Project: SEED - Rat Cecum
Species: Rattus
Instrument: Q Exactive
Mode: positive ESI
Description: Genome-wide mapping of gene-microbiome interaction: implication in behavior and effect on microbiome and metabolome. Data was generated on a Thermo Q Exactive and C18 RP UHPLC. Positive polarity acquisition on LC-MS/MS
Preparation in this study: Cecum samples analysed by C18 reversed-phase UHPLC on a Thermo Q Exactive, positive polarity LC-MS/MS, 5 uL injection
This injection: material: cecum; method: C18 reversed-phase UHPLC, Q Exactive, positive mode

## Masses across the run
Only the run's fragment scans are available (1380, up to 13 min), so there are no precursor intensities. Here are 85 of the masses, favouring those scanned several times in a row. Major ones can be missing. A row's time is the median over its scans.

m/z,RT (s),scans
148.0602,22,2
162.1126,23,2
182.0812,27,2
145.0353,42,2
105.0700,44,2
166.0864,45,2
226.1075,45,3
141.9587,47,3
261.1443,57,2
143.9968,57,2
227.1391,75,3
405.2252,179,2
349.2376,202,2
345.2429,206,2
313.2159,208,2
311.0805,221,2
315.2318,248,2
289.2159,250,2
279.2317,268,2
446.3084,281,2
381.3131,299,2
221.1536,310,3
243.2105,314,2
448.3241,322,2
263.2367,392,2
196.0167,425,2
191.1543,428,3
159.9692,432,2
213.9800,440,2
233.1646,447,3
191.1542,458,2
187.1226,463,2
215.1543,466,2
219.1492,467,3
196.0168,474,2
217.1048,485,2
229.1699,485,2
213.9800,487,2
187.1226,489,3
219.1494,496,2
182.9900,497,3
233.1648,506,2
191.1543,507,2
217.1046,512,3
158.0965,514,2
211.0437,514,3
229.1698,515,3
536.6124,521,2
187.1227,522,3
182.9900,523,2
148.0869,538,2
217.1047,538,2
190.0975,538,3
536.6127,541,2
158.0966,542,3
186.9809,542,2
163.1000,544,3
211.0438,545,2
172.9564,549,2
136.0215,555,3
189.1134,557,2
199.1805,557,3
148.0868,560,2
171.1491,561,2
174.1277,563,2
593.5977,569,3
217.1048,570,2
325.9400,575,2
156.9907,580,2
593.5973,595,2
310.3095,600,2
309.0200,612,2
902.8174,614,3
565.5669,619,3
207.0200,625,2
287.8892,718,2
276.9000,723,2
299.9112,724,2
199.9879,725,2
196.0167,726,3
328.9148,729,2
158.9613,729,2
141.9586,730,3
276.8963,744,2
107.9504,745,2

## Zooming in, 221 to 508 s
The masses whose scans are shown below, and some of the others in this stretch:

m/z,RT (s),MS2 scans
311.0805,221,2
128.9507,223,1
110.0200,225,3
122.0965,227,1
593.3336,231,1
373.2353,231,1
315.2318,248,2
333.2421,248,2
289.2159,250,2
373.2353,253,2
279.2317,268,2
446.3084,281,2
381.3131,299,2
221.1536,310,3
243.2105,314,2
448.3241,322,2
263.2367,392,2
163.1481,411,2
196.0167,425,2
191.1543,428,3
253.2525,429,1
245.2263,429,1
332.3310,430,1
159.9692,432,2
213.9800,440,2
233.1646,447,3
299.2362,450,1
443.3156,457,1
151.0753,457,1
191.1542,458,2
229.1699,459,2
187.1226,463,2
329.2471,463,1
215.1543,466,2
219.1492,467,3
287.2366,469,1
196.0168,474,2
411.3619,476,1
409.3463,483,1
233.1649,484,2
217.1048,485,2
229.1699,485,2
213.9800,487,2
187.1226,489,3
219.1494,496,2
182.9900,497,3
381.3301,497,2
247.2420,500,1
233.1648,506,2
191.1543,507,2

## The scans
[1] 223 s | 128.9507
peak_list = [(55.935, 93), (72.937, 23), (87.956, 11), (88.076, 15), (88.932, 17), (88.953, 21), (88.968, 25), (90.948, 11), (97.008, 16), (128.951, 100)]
Likely inorganic or metal-containing ion. Estimated probability 0.80.

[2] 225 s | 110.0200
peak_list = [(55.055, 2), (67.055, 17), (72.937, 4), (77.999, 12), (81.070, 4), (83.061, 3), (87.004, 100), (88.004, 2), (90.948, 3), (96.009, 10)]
Likely inorganic or metal-containing ion. A better scan would help confirm this. Estimated probability 0.90.

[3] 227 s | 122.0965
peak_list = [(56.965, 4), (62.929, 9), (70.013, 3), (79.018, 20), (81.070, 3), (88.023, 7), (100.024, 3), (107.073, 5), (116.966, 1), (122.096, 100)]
The ion is C8H12N+. A better scan would help confirm this.

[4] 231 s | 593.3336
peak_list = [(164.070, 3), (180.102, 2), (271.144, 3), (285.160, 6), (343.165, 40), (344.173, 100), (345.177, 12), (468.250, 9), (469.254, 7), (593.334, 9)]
Likely formula C33H44N4O6 ([M+H]+, ion C33H45N4O6+). Estimated probability 0.74. Likely class: Tetrapyrroles and derivatives.
Candidates for C33H44N4O6 [M+H]+, with the chance of each:
CCC1=C(C)C(Cc2[nH]c(C=C3N=C(CC4NC(=O)C(C)C4CC)C(C)=C3CCC(=O)O)c(CCC(=O)O)c2C)NC1=O (in silico) (0.16)
none of these (0.84)
Fragment ions:
593.334 precursor
468.250 C26H34N3O5+
344.173 C19H24N2O4+•
343.165 C19H23N2O4+
285.160 C17H21N2O2+

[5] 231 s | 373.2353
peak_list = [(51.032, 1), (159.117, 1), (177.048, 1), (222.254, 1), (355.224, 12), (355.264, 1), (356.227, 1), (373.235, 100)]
Likely formula C21H34O4 ([M+Na]+, ion C21H34NaO4+). Estimated probability 0.77.
Fragment ions:
373.235 precursor
355.224 C21H32NaO3+ (H2O lost)
159.117 C12H15+

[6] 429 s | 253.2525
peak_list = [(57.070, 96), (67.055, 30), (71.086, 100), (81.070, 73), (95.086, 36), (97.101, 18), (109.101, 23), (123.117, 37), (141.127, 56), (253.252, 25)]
The ion is C17H33O+. Estimated probability 1.00. Likely class: Fatty Acyls.
Fragment ions:
253.252 precursor
141.127 C9H17O+
123.117 C9H15+
109.101 C8H13+
97.101 C7H13+
95.086 C7H11+
81.070 C6H9+
71.086 C5H11+
67.055 C5H7+
57.070 C4H9+

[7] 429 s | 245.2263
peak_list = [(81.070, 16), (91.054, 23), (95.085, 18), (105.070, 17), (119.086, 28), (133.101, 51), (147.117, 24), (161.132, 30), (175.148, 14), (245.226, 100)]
The ion is C18H29+. Estimated probability 1.00.
Fragment ions:
245.226 precursor
175.148 C13H19+ (C5H10 lost)
161.132 C12H17+ (C6H12 lost)
147.117 C11H15+ (C7H14 lost)
133.101 C10H13+
119.086 C9H11+
105.070 C8H9+
95.085 C7H11+
91.054 C7H7+
81.070 C6H9+

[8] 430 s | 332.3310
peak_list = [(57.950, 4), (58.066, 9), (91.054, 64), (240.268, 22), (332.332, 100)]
Benzyl-dimethyl-tetradecylammonium, CCCCCCCCCCCCCC[N+](C)(C)Cc1ccccc1 or a close isomer (C23H42N, [M]+). Estimated probability 0.96. Likely class: Benzene and substituted derivatives.
Fragment ions:
332.332 precursor
240.268 C16H34N+ (C7H8 lost)
91.054 C7H7+
58.066 C3H8N+

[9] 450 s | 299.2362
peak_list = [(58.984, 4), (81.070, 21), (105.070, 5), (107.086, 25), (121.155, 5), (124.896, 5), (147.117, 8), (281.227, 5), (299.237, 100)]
The ion is C21H31O+. Estimated probability 0.99. Likely class: Steroids and steroid derivatives.
Fragment ions:
299.237 precursor
147.117 C11H15+
107.086 C8H11+
105.070 C8H9+
81.070 C6H9+

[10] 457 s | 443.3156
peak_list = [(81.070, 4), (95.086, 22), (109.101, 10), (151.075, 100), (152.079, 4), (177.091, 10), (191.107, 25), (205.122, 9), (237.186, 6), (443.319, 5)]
The ion is C28H43O4+. Estimated probability 1.00.
Candidates for C28H42O4 [M+H]+, with the chance of each:
CC(=CCCC1(C)CCc2c(C)c(O)cc(C)c2O1)CCC=C(C)CCCC(C)C(=O)O (0.14)
COc1cc(C)c2c(c1)CCC(C)(CCC=C(C)CCC=C(C)CCCC(C)C(=O)O)O2 (0.13)
CC(=CCCC1(C)CCc2cc(O)c(C)c(C)c2O1)CCC=C(C)CCCC(C)C(=O)O (in silico) (0.06)
none of these (0.67)
Fragment ions:
443.319 precursor
205.122 C13H17O2+
191.107 C12H15O2+
177.091 C11H13O2+
151.075 C9H11O2+
109.101 C8H13+
95.086 C7H11+
81.070 C6H9+

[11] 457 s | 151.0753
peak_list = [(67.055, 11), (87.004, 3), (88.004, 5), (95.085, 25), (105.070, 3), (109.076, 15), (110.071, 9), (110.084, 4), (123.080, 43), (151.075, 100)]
The ion is C9H11O2+. Estimated probability 0.99.
Fragment ions:
151.075 precursor
123.080 C8H11O+ (CO lost)
105.070 C8H9+ (CH2O2 lost)
95.085 C7H11+ (C2O2 lost)
67.055 C5H7+ (C4H4O2 lost)

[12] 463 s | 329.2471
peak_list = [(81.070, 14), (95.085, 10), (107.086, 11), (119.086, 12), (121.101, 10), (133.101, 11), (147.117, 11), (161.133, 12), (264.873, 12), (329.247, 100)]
The ion is C22H33O2+. Estimated probability 1.00. Likely class: Fatty Acyls.
Fragment ions:
329.247 precursor
161.133 C12H17+
147.117 C11H15+
133.101 C10H13+
121.101 C9H13+
119.086 C9H11+
107.086 C8H11+
95.085 C7H11+
81.070 C6H9+

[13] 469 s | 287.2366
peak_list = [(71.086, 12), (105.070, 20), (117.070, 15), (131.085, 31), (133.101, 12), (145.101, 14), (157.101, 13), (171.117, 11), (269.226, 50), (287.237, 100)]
The ion is C20H31O+. Estimated probability 1.00.
Fragment ions:
287.237 precursor
269.226 C20H29+ (H2O lost)
171.117 C13H15+
157.101 C12H13+
145.101 C11H13+
133.101 C10H13+
131.085 C10H11+
117.070 C9H9+
105.070 C8H9+
71.086 C5H11+

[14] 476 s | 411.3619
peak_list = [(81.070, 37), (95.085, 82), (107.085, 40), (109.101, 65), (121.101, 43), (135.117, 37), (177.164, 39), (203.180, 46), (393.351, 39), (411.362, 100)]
The ion is C29H47O+. Estimated probability 1.00. Likely class: Prenol lipids.
Fragment ions:
411.362 precursor
393.351 C29H45+ (H2O lost)
203.180 C15H23+
177.164 C13H21+
135.117 C10H15+
121.101 C9H13+
109.101 C8H13+
107.085 C8H11+
95.085 C7H11+
81.070 C6H9+

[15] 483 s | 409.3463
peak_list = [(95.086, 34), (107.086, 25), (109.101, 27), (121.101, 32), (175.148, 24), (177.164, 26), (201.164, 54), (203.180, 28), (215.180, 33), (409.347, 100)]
The ion is C29H45O+. Estimated probability 1.00.
Fragment ions:
409.347 precursor
215.180 C16H23+
203.180 C15H23+
201.164 C15H21+
177.164 C13H21+
175.148 C13H19+
121.101 C9H13+
109.101 C8H13+
107.086 C8H11+
95.086 C7H11+

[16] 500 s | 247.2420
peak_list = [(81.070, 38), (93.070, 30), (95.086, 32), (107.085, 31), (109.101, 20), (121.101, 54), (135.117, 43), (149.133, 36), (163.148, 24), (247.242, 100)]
The ion is C18H31+. Estimated probability 1.00.
Fragment ions:
247.242 precursor
163.148 C12H19+ (C6H12 lost)
149.133 C11H17+ (C7H14 lost)
135.117 C10H15+
121.101 C9H13+
109.101 C8H13+
107.085 C8H11+
95.086 C7H11+
93.070 C7H9+
81.070 C6H9+

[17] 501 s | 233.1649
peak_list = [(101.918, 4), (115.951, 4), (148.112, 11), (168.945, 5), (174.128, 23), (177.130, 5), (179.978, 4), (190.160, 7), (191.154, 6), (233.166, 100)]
The ion is C14H21N2O+. Estimated probability 0.99.
Candidates for C14H20N2O [M+H]+, with the chance of each:
N-(1-benzylpiperidin-4-yl)acetamide, CC(=O)NC1CCN(Cc2ccccc2)CC1 (0.06)
N-[(4-phenylpiperidin-4-yl)methyl]acetamide, CC(=O)NCC1(c2ccccc2)CCNCC1 (0.05)
none of these (0.89)
Fragment ions:
233.166 precursor
191.154 C12H19N2+ (C2H2O lost)
190.160 C13H20N+ (HNCO lost)
174.128 C12H16N+ (C2H5NO lost)
148.112 C10H14N+ (C4H7NO lost)

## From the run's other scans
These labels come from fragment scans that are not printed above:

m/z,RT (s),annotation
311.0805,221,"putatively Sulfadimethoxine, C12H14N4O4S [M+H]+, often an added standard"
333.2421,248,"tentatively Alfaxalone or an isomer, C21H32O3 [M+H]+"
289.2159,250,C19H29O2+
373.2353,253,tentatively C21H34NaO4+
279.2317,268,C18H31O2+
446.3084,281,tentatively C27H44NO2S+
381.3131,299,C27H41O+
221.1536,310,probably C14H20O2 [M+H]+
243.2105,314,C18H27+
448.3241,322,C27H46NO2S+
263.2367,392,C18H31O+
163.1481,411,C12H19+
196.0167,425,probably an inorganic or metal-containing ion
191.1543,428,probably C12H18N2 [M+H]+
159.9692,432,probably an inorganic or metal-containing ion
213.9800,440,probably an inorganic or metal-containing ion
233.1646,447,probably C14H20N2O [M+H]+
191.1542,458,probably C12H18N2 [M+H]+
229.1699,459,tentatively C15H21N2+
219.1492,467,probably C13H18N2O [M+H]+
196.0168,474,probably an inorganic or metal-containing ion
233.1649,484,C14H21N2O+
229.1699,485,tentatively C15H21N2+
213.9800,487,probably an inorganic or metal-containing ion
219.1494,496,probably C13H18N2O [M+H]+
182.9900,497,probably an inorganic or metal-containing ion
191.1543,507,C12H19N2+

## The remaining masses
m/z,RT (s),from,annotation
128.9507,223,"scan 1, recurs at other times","probably an inorganic or metal-containing ion (perhaps background, or a peak's tail)"
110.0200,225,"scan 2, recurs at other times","probably an inorganic or metal-containing ion (perhaps background, or a peak's tail)"
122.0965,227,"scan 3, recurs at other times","probably C8H12N+ (perhaps background, or a peak's tail)"
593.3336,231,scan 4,probably C33H44N4O6 [M+H]+
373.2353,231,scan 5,probably C21H34O4 [M+Na]+
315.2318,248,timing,probably [M+H-H2O]+ of the molecule that gives 333.2421 (tentatively Alfaxalone or an isomer)
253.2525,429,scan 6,C17H33O+
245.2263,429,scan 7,C18H29+
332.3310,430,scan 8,"Benzyl-dimethyl-tetradecylammonium or an isomer, C23H42N [M]+, usually a lab contaminant"
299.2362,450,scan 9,C21H31O+
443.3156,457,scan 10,C28H43O4+
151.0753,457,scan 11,C9H11O2+
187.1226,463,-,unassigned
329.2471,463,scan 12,C22H33O2+
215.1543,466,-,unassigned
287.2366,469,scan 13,C20H31O+
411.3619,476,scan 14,C29H47O+
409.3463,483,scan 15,C29H45O+
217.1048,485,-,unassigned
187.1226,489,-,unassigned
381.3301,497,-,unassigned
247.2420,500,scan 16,C18H31+
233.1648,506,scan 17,C14H21N2O+

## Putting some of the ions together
- At 248 s, 2 masses probably come from one molecule, tentatively Alfaxalone or an isomer (C21H32O3): 333.2421 [M+H]+ and 315.2318 [M+H-H2O]+.